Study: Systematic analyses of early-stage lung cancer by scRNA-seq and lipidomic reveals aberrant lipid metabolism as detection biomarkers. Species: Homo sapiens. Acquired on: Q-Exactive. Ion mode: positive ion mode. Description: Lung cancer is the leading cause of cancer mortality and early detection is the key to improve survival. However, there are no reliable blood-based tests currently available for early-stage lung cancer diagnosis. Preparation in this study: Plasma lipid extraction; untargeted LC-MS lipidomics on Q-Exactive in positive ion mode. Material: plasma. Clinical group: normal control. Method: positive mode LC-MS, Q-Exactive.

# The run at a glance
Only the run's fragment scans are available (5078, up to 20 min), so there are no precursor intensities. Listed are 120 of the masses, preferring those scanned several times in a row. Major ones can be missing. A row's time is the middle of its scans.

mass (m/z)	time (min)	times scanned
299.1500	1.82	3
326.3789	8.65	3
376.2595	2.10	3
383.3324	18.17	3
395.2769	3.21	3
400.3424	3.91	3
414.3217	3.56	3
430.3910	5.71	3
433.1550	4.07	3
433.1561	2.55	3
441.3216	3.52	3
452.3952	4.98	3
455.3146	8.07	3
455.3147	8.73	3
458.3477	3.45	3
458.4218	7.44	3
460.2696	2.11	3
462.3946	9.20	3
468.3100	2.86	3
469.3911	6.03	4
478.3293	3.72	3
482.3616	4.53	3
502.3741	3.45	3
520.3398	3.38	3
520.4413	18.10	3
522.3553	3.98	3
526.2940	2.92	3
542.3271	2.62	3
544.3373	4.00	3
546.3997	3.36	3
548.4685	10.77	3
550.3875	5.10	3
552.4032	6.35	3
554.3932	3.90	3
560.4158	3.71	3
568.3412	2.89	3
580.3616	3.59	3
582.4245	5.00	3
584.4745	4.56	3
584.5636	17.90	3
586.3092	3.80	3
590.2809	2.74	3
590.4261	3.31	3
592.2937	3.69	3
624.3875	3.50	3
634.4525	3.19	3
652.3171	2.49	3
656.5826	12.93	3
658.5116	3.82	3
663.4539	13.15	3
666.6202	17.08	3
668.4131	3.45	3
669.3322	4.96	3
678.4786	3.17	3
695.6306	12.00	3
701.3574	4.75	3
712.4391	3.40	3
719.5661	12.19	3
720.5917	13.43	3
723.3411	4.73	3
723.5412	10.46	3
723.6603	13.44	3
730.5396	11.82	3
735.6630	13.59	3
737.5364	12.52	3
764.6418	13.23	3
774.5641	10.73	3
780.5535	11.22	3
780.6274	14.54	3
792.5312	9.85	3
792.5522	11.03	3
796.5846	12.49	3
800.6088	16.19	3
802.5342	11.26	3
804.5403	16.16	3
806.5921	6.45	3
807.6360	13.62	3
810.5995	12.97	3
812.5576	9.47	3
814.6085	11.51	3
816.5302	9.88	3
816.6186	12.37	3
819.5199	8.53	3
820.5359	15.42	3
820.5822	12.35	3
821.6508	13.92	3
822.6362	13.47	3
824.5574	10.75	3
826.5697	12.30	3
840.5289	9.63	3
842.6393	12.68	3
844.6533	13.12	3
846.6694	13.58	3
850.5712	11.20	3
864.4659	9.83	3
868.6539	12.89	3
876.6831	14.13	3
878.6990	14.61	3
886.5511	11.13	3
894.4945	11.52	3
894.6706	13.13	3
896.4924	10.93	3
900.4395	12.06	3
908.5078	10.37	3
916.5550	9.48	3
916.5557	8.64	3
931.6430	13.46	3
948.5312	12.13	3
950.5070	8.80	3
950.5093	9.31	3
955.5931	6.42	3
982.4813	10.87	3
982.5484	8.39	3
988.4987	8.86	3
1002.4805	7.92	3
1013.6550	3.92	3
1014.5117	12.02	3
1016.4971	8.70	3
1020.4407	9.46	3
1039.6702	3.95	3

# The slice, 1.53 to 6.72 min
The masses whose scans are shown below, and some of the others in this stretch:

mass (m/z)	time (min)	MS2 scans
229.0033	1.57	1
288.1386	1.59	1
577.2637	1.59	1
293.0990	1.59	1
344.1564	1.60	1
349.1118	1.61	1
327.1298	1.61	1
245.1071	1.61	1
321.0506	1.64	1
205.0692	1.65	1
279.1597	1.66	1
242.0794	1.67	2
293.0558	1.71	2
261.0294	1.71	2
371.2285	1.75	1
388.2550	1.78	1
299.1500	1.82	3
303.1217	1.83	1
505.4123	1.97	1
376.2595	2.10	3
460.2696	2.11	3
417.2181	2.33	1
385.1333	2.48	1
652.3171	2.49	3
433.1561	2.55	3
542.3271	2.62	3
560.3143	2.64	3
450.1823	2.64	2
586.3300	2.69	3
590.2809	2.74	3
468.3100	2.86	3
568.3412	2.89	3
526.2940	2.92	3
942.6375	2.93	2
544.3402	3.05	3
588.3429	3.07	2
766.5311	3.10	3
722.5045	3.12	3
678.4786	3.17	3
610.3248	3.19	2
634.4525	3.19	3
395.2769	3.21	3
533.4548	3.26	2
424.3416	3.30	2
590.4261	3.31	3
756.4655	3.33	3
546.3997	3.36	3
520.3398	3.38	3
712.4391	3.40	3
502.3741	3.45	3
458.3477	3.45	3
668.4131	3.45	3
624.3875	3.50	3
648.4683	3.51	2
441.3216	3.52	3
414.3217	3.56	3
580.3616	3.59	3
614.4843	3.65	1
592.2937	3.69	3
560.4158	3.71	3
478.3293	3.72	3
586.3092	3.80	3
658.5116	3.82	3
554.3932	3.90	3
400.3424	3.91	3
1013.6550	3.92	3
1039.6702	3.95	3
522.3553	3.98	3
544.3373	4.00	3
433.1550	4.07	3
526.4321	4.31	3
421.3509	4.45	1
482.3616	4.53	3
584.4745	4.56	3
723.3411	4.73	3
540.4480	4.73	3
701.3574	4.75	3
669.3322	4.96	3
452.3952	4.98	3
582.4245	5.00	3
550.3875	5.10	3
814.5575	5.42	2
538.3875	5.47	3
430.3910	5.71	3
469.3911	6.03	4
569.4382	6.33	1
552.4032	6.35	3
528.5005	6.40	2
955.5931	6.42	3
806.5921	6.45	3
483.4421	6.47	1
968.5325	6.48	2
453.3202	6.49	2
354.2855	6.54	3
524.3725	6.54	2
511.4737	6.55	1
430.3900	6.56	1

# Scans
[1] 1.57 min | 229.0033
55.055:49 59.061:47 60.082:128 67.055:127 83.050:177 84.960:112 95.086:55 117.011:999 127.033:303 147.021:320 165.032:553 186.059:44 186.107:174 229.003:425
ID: No formula scored well. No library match.

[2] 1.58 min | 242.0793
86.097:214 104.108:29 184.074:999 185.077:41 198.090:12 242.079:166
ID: By mass alone: 86.097 C5H12N+. Candidate ion formulas, none certain: C7H17NO6P+, score 0.38. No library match.

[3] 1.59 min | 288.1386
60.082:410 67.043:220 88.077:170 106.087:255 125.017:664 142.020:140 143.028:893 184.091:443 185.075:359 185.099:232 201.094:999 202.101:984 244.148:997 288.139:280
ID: Losses from the precursor: CO2 to 244.148. By mass alone: 106.087 C4H12NO2+, 88.077 C4H10NO+, 60.082 C3H10N+. Candidate ion formulas, none certain: C12H22N3O3S+, score 0.21. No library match.

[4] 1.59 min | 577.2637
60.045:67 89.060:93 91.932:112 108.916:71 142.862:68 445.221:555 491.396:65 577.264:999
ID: Losses from the precursor: C5H8O4 to 445.221. By mass alone: 89.060 C4H9O2+, 60.045 C2H6NO+. No formula scored well. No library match.

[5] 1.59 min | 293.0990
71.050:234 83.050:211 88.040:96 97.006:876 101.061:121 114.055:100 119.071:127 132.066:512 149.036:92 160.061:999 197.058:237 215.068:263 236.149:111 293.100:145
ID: Likely EDTA, O=C(O)CN(CCN(CC(=O)O)CC(=O)O)CC(=O)O (C10H16N2O8, [M+H]+). Class: Carboxylic acids and derivatives.
Annotated peaks: 71.050 C4H7O+; 83.050 C5H7O+; 88.040 C3H6NO2+; 101.061 C5H9O2+ loss of C5H8N2O6; 114.055 C5H8NO2+ loss of C5H9NO6; 119.071 C5H11O3+ loss of C5H6N2O5; 132.066 C5H10NO3+ loss of C5H7NO5; 149.036 C7H5N2O2+; 160.061 C6H10NO4+ (*CCN(CC(=O)O)CC(=O)O); 197.058 C8H9N2O4+; 215.068 C8H11N2O5+ loss of C2H6O3; 293.100 C10H17N2O8+ precursor
Possible structures for C10H16N2O8 [M+H]+ (probability): EDTA, O=C(O)CN(CCN(CC(=O)O)CC(=O)O)CC(=O)O (0.74); O=CC(O)N(CCN(CC(=O)O)CC(=O)O)CC(=O)O (0.04); C=COON(CCN(CC(=O)O)CC(=O)O)OOC=C (0.03); O=COCN(CCN(COC=O)CC(=O)O)CC(=O)O (0.03); not listed (0.16)

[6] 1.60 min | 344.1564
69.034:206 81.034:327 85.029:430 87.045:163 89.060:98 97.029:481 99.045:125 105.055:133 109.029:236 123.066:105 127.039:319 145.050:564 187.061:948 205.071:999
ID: Ion C12H26NO10+, likely [M+NH4]+ of C12H22O10; structure open.
Annotated peaks: 69.034 C4H5O+; 81.034 C5H5O+; 85.029 C4H5O2+; 87.045 C4H7O2+; 89.060 C4H9O2+; 97.029 C5H5O2+; 99.045 C5H7O2+; 105.055 C4H9O3+; 109.029 C6H5O2+; 123.066 C4H11O4+; 127.039 C6H7O3+; 145.050 C6H9O4+; 187.061 C8H11O5+

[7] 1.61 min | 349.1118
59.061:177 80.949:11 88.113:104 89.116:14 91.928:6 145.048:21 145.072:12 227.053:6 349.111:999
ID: Comes out with scan 6, and the two masses fit one molecule, C12H22O10, as [M+NH4]+ there and [M+Na]+ here. That would make the ion C12H22NaO10+.

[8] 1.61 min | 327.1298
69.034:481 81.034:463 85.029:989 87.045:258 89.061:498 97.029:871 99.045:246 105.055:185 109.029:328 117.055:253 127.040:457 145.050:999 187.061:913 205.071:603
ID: Appears at about the same time as scan 6, and together they fit one molecule, C12H22O10, as [M+NH4]+ there and [M+H]+ here. The ion is then C12H23O10+.
Annotated peaks: 69.034 C4H5O+; 81.034 C5H5O+; 85.029 C4H5O2+; 87.045 C4H7O2+; 89.061 C4H9O2+; 97.029 C5H5O2+; 99.045 C5H7O2+; 105.055 C4H9O3+; 109.029 C6H5O2+; 117.055 C5H9O3+; 127.040 C6H7O3+; 145.050 C6H9O4+ loss of C6H14O6; 205.071 C8H13O6+ loss of C4H10O4

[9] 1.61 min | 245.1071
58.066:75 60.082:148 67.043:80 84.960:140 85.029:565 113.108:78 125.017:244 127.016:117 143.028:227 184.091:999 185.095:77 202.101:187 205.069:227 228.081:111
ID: Best ion formula, uncertain: C9H17N4O2S+.
Annotated peaks: 58.066 C3H8N+ loss of C6H9N3O2S; 60.082 C3H10N+ loss of C6H7N3O2S; 85.029 C4H5O2+ loss of C5H12N4S; 113.108 C6H13N2+ loss of C3H4N2O2S; 125.017 C5H5N2S+ loss of C4H12N2O2; 143.028 C5H7N2OS+ loss of C4H10N2O; 184.091 C8H14N3S+ loss of CH3NO2; 202.101 C8H16N3OS+ loss of HNCO; 228.081 C9H14N3O2S+ loss of NH3

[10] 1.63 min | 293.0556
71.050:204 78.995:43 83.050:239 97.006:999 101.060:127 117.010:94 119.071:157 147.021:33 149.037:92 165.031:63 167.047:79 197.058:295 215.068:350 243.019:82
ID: Ion C7H19O8P2+, likely [M+H]+ of C7H18O8P2; structure open. Class: Organic phosphonic acids and derivatives. This scan alone may not settle the call.
Annotated peaks: 71.050 C4H7O+; 83.050 C5H7O+; 97.006 CH6O3P+ loss of C6H13O5P; 101.060 C5H9O2+; 119.071 C5H11O3+ loss of C2H8O5P2; 149.037 C5H10O3P+; 165.031 C5H10O4P+; 167.047 C5H12O4P+ loss of C2H7O4P; 197.058 C6H14O5P+ loss of CH5O3P; 243.019 C6H13O6P2+
Possible structures for C7H18O8P2 [M+H]+ (probability): CP(=O)(O)OCC(CO)(CO)COP(C)(=O)O (0.37); not listed (0.63)

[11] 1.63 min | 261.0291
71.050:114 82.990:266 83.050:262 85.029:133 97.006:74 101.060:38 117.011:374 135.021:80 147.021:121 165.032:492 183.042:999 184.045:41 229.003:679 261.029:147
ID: Likely calcium adduct ion: CaC8H13O7+.

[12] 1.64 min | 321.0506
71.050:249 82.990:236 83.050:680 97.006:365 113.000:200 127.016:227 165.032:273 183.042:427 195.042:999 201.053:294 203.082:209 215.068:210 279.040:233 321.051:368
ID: Losses from the precursor: C2H2O to 279.040. No formula scored well. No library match.

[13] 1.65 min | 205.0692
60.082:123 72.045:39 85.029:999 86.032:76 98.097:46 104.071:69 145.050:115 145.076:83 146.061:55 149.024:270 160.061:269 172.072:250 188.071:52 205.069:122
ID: [M+Na]+ of C6H14O6; probably Mannitol, OCC(O)C(O)C(O)C(O)CO or a near isomer. Class: Organooxygen compounds. This scan alone may not settle the call.
Annotated peaks: 85.029 C4H5O2+; 145.050 C6H9O4+; 205.069 C6H14NaO6+ precursor

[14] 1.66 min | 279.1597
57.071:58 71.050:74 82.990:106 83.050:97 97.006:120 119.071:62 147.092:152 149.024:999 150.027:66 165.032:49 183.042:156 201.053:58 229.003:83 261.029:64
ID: Ion C16H23O4+, likely [M+H]+ of C16H22O4; structure open. Class: Benzene and substituted derivatives.
Annotated peaks: 57.071 C4H9+; 71.050 C4H7O+; 83.050 C5H7O+ loss of C11H16O3; 119.071 C5H11O3+ loss of C11H12O; 149.024 C8H5O3+ loss of C8H18O
Possible structures for C16H22O4 [M+H]+ (probability): Octyl hydrogen phthalate, CCCCCCCCOC(=O)c1ccccc1C(=O)O (0.10); Dibutyl phthalate, CCCCOC(=O)c1ccccc1C(=O)OCCCC (0.06); Diisobutyl phthalate, CC(C)COC(=O)c1ccccc1C(=O)OCC(C)C (0.05); not listed (0.79)

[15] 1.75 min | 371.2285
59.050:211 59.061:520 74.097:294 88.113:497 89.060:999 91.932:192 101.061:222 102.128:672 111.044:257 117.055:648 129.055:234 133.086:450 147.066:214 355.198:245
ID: Tentatively Octaethylene glycol, OCCOCCOCCOCCOCCOCCOCCOCCO (C16H34O9, [M+H]+).
Annotated peaks: 59.050 C3H7O+; 89.060 C4H9O2+; 101.061 C5H9O2+; 111.044 C6H7O2+; 117.055 C5H9O3+; 129.055 C6H9O3+; 133.086 C6H13O3+; 147.066 C6H11O4+; 355.198 C15H31O9+ loss of CH4
Possible structures for C16H34O9 [M+H]+ (probability): Octaethylene glycol, OCCOCCOCCOCCOCCOCCOCCOCCO (0.59); not listed (0.41)

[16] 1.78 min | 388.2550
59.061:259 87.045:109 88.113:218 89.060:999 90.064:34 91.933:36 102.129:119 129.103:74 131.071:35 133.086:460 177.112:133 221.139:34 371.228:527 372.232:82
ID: Comes out with scan 15, and together they fit one molecule, C16H34O9, as [M+H]+ there and [M+NH4]+ here. The ion is then C16H38NO9+.
Annotated peaks: 87.045 C4H7O2+; 89.060 C4H9O2+; 133.086 C6H13O3+; 177.112 C8H17O4+; 371.228 C16H35O9+ loss of NH3

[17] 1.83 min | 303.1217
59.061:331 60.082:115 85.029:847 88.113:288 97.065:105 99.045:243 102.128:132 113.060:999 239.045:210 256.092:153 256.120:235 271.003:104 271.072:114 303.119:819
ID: Composition C15H20NaO5+; not identified further. Another ion of the same compound would help confirm this.
Annotated peaks: 85.029 C4H5O2+; 97.065 C6H9O+; 99.045 C5H7O2+; 113.060 C6H9O2+ loss of C9H11NaO3; 303.119 C15H20NaO5+ precursor

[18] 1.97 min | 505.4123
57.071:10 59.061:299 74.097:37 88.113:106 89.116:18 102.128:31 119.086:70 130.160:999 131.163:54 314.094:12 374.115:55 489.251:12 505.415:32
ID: By mass alone: 130.160 C8H20N+, 119.086 C9H11+, 88.113 C5H14N+, 59.061 C2H7N2+. Candidate ion formulas, none certain: C29H53N4O3+, score 0.12. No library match.

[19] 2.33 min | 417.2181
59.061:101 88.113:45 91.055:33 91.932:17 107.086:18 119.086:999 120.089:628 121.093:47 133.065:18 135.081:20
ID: By mass alone: 119.086 C9H11+, 59.061 C2H7N2+. Candidate ion formulas, none certain: C26H29N2O3+, score 0.43. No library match.

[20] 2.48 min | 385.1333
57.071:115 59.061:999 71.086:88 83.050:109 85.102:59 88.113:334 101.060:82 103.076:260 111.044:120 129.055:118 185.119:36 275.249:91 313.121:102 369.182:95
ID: By mass alone: 88.113 C5H14N+, 85.102 C6H13+, 71.086 C5H11+, 59.061 C2H7N2+, 57.071 C4H9+. No formula scored well. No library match.

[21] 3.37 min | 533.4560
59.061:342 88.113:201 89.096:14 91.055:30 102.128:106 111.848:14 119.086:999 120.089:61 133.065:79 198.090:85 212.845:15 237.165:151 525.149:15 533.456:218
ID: Ion C32H62NaO4+, likely [M+Na]+ of C32H62O4; structure open. Class: Fatty Acyls. Another ion of the same compound would help confirm this.
Annotated peaks: 119.086 C9H11+; 133.065 C9H9O+; 533.456 C32H62NaO4+ precursor

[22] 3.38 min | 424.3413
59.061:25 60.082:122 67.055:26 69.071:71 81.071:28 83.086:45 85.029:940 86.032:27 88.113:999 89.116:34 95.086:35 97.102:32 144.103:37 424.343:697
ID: Lipid: CAR 18:2 (C25H45NO4, [M+H]+). The chain is known only by its carbons and double bonds.
Annotated peaks: 60.082 C3H10N+; 69.071 C5H9+; 83.086 C6H11+; 85.029 C4H5O2+; 88.113 C5H14N+; 424.343 C25H46NO4+ precursor

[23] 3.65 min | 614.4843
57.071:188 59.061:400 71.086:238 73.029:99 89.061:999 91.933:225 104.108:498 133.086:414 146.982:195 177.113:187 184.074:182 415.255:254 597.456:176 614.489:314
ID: Composition C31H68NO10+; not identified further. Class: Organooxygen compounds.
Annotated peaks: 57.071 C4H9+; 71.086 C5H11+; 73.029 C3H5O2+; 89.061 C4H9O2+; 133.086 C6H13O3+; 177.113 C8H17O4+; 415.255 C18H39O10+ loss of C13H29N; 597.456 C31H65O10+ loss of NH3; 614.489 C31H68NO10+ precursor

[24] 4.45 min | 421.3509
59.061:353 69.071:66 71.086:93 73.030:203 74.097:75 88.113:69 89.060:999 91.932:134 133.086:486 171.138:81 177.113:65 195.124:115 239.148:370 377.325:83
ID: Ion C23H49O6+, likely [M+H]+ of C23H48O6; structure open. Class: Organooxygen compounds.
Annotated peaks: 69.071 C5H9+; 71.086 C5H11+; 73.030 C3H5O2+; 171.138 C10H19O2+; 195.124 C8H19O5+; 239.148 C10H23O6+ loss of C13H26; 377.325 C21H45O5+ loss of C2H4O
Possible structures for C23H48O6 [M+H]+ (probability): 2-[2-[2-[2-(2-tridecoxyethoxy)ethoxy]ethoxy]ethoxy]ethanol, CCCCCCCCCCCCCOCCOCCOCCOCCOCCO (0.16); CCCCCCCCCCCC(C)OCCOCCOCCOCCOCCO (in silico) (0.08); not listed (0.76)

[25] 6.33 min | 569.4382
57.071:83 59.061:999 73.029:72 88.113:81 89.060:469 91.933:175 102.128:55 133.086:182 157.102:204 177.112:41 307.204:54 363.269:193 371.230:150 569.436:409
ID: By mass alone: 102.128 C6H16N+, 89.060 C4H9O2+, 88.113 C5H14N+, 73.029 C3H5O2+, 59.061 C2H7N2+, 57.071 C4H9+. No formula scored well. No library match.

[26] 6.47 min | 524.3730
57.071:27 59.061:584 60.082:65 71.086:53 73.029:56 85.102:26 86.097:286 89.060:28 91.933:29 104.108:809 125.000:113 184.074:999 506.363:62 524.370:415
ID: [M+H]+ of LPC 18:0, C26H54NO7P (rule-based lipid annotation).
Annotated peaks: 60.082 C3H10N+; 71.086 C5H11+; 73.029 C3H5O2+; 86.097 C5H12N+; 104.108 C5H14NO+; 125.000 C2H6O4P+; 506.363 C26H53NO6P+ loss of H2O; 524.370 C26H55NO7P+ precursor

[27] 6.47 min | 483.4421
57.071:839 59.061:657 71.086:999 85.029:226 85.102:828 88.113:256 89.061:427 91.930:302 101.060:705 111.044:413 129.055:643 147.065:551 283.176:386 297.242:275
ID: Ion C30H59O4+, likely [M+H]+ of C30H58O4; structure open. Class: Fatty Acyls.
Annotated peaks: 57.071 C4H9+; 71.086 C5H11+; 85.029 C4H5O2+; 85.102 C6H13+; 101.060 C5H9O2+; 111.044 C6H7O2+; 129.055 C6H9O3+; 147.065 C6H11O4+; 297.242 C18H33O3+ loss of C12H26O
Possible structures for C30H58O4 [M+H]+ (probability): bis(10-methylundecyl) hexanedioate, CC(C)CCCCCCCCCOC(=O)CCCCC(=O)OCCCCCCCCCC(C)C (0.24); didodecyl hexanedioate, CCCCCCCCCCCCOC(=O)CCCCC(=O)OCCCCCCCCCCCC (0.09); bis(2-ethyldecyl) hexanedioate, CCCCCCCCC(CC)COC(=O)CCCCC(=O)OCC(CC)CCCCCCCC (0.05); bis(2-butyloctyl) hexanedioate, CCCCCCC(CCCC)COC(=O)CCCCC(=O)OCC(CCCC)CCCCCC (0.04); not listed (0.58)

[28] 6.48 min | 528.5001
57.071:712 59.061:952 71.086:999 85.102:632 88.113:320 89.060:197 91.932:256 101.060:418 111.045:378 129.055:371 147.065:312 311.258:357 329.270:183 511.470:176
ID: Composition C32H66NO4+; not identified further. Class: Fatty Acyls.
Annotated peaks: 57.071 C4H9+; 71.086 C5H11+; 85.102 C6H13+; 101.060 C5H9O2+; 111.045 C6H7O2+; 129.055 C6H9O3+; 147.065 C6H11O4+; 329.270 C19H37O4+ loss of C13H29N

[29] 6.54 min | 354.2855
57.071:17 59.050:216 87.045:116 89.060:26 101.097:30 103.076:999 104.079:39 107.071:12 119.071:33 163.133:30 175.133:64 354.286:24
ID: Ion C17H40NO6+, likely [M+NH4]+ of C17H36O6; structure open. Class: Organooxygen compounds.
Annotated peaks: 59.050 C3H7O+; 87.045 C4H7O2+; 103.076 C5H11O2+; 175.133 C9H19O3+; 354.286 C17H40NO6+ precursor
Possible structures for C17H36O6 [M+NH4]+ (probability): CCCCOCCOCCOCOCCOCCOCCCC (0.42); not listed (0.58)

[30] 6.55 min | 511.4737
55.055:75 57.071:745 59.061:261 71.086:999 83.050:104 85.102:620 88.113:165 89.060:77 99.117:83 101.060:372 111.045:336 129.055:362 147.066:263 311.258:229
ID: Composition C32H63O4+; not identified further. Class: Fatty Acyls.
Annotated peaks: 55.055 C4H7+; 57.071 C4H9+; 71.086 C5H11+; 83.050 C5H7O+; 85.102 C6H13+; 99.117 C7H15+; 101.060 C5H9O2+; 111.045 C6H7O2+; 129.055 C6H9O3+; 147.066 C6H11O4+; 311.258 C19H35O3+

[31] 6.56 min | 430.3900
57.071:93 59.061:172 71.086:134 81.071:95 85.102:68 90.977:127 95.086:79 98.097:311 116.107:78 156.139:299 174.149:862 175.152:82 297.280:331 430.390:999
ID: Ion C25H52NO4+, likely [M+H]+ of C25H51NO4; structure open. Class: Fatty Acyls.
Annotated peaks: 57.071 C4H9+; 71.086 C5H11+; 81.071 C6H9+; 85.102 C6H13+; 95.086 C7H11+; 98.097 C6H12N+; 116.107 C6H14NO+; 156.139 C9H18NO+; 174.149 C9H20NO2+; 297.280 C19H37O2+ loss of C6H15NO2; 430.390 C25H52NO4+ precursor
Possible structures for C25H51NO4 [M+H]+ (probability): CCCCCCCCCCCCCCCC(=O)OC(C)CN(CC(C)O)CC(C)O (in silico) (0.19); not listed (0.81)

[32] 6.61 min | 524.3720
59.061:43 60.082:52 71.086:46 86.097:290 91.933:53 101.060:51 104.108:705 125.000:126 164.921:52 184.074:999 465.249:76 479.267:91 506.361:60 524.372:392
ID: Level 3: LPC 18:0 | C26H54NO7P | [M+H]+.
Annotated peaks: 60.082 C3H10N+; 71.086 C5H11+; 86.097 C5H12N+; 101.060 C5H9O2+; 104.108 C5H14NO+; 125.000 C2H6O4P+; 506.361 C26H53NO6P+ loss of H2O; 524.372 C26H55NO7P+ precursor

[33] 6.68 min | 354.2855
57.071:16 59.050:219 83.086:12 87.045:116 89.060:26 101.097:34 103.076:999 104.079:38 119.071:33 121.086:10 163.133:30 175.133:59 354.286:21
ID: Ion C17H40NO6+, likely [M+NH4]+ of C17H36O6; structure open. Class: Organooxygen compounds.
Annotated peaks: 59.050 C3H7O+; 87.045 C4H7O2+; 103.076 C5H11O2+; 175.133 C9H19O3+; 354.286 C17H40NO6+ precursor
Possible structures for C17H36O6 [M+NH4]+ (probability): CCCCOCCOCCOCOCCOCCOCCCC (0.42); not listed (0.58)

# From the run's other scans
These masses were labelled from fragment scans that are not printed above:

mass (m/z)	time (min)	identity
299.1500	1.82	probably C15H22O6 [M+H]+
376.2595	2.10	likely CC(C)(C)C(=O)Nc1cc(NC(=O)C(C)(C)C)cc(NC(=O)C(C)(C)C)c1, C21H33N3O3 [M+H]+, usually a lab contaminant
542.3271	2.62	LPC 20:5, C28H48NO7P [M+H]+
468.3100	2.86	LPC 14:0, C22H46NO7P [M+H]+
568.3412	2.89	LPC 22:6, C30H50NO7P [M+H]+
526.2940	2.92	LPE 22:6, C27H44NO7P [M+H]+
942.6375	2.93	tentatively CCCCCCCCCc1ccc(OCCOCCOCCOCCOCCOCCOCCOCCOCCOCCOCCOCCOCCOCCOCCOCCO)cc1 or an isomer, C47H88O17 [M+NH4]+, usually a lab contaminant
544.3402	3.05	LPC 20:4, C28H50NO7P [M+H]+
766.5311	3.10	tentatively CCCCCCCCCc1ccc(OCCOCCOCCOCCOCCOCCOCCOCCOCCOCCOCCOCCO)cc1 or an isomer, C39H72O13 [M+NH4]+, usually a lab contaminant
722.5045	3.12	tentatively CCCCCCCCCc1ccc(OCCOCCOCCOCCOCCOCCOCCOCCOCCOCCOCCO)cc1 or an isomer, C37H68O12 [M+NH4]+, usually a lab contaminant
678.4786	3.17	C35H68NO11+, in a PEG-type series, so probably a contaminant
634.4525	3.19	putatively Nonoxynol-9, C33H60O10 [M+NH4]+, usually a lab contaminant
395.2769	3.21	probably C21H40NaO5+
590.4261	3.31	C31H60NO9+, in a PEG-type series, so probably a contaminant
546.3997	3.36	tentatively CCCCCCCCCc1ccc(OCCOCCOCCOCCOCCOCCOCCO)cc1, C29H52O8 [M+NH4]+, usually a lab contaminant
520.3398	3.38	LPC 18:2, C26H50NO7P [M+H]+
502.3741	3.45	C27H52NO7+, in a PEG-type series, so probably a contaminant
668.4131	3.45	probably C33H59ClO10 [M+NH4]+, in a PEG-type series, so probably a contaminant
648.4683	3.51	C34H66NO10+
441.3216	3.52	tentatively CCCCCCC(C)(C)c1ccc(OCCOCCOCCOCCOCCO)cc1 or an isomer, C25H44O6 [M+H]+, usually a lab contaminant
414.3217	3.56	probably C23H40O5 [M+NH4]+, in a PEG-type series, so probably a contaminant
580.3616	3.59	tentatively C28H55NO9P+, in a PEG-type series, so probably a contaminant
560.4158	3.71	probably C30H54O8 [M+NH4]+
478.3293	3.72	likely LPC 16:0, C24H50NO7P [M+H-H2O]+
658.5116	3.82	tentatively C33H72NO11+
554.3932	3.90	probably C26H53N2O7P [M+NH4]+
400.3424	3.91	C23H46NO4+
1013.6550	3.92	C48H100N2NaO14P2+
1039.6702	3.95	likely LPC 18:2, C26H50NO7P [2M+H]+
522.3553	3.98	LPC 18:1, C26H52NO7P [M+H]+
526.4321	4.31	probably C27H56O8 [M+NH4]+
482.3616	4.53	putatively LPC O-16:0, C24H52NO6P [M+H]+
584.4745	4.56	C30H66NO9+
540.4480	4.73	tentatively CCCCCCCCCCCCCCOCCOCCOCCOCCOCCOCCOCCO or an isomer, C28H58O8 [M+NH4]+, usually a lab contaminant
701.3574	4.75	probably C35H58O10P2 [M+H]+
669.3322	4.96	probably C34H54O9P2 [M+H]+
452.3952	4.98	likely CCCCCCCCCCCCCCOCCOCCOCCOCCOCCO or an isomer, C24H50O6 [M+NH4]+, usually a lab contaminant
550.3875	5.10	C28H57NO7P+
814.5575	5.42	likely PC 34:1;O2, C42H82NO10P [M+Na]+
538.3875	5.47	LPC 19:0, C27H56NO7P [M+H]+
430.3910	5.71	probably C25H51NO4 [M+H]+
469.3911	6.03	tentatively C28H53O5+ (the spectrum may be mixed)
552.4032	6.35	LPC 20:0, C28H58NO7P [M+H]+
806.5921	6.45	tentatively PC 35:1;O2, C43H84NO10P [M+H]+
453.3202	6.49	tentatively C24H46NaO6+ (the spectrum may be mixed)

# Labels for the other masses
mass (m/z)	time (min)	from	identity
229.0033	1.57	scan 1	unknown
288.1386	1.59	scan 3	unknown
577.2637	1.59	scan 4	unknown
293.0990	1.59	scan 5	likely EDTA, C10H16N2O8 [M+H]+, usually a lab contaminant
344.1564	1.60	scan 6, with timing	probably [M+NH4]+ of the molecule that gives 327.1298 (C12H22O10)
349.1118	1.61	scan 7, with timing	probably [M+Na]+ of the molecule that gives 327.1298 (C12H22O10)
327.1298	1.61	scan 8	probably C12H22O10 [M+H]+
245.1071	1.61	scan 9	tentatively C9H17N4O2S+
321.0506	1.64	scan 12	unknown
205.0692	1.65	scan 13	likely Mannitol or an isomer, C6H14O6 [M+Na]+
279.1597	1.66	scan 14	probably C16H22O4 [M+H]+
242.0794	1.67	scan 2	unknown
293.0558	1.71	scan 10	probably C7H18O8P2 [M+H]+
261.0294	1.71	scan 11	probably a calcium adduct ion
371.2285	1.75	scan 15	tentatively Octaethylene glycol, C16H34O9 [M+H]+, usually a lab contaminant
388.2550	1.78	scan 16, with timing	probably [M+NH4]+ of the molecule that gives 371.2285 (tentatively Octaethylene glycol), usually a lab contaminant
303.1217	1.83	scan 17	probably C15H20NaO5+
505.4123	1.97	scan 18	unknown
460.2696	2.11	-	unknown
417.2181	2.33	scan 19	unknown
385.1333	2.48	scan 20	unknown
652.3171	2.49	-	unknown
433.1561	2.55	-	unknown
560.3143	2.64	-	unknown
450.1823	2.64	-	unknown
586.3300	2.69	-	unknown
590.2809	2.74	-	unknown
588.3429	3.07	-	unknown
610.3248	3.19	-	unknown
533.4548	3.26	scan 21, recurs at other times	probably C32H62O4 [M+Na]+ (perhaps background, or a peak's tail)
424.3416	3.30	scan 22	CAR 18:2, C25H45NO4 [M+H]+
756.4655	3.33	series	likely an ethoxylated polymer, in a series with steps of C2H4O
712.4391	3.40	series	likely an ethoxylated polymer, in a series with steps of C2H4O
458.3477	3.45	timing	probably [M+NH4]+ of the molecule that gives 441.3216 (tentatively CCCCCCC(C)(C)c1ccc(OCCOCCOCCOCCOCCO)cc1 or an isomer), usually a lab contaminant
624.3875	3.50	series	likely an ethoxylated polymer, in a series with steps of C2H4O
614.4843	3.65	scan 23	C31H68NO10+
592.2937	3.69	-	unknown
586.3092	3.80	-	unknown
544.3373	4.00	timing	probably [M+Na]+ of the molecule that gives 522.3553 (LPC 18:1)
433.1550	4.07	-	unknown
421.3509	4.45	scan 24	probably C23H48O6 [M+H]+
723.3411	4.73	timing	probably [M+Na]+ of the molecule that gives 701.3574 (C35H58O10P2)
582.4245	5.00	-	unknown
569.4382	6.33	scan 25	unknown
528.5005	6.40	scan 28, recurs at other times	C32H66NO4+ (perhaps background, or a peak's tail)
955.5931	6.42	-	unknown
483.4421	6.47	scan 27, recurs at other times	probably C30H58O4 [M+H]+ (perhaps background, or a peak's tail)
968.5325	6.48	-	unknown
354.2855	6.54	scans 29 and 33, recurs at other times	probably C17H36O6 [M+NH4]+ (perhaps background, or a peak's tail)
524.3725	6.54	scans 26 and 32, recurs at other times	LPC 18:0, C26H54NO7P [M+H]+ (perhaps background, or a peak's tail)
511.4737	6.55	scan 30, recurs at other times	C32H63O4+ (perhaps background, or a peak's tail)
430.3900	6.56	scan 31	probably C25H51NO4 [M+H]+

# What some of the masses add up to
- At 1.61 min, 3 masses probably come from one molecule, C12H22O10: 327.1298 [M+H]+, 349.1118 [M+Na]+ and 344.1564 [M+NH4]+.
- At 1.75 min, 2 masses probably come from one molecule, tentatively Octaethylene glycol (C16H34O9), usually a lab contaminant: 371.2285 [M+H]+ and 388.2550 [M+NH4]+.
- At 3.52 min, 2 masses probably come from one molecule, tentatively CCCCCCC(C)(C)c1ccc(OCCOCCOCCOCCOCCO)cc1 or an isomer (C25H44O6), usually a lab contaminant: 441.3216 [M+H]+ and 458.3477 [M+NH4]+.
- At 3.98 min, 2 masses probably come from one molecule, LPC 18:1 (C26H52NO7P): 522.3553 [M+H]+ and 544.3373 [M+Na]+.
- At 4.75 min, 2 masses probably come from one molecule, C35H58O10P2: 701.3574 [M+H]+ and 723.3411 [M+Na]+.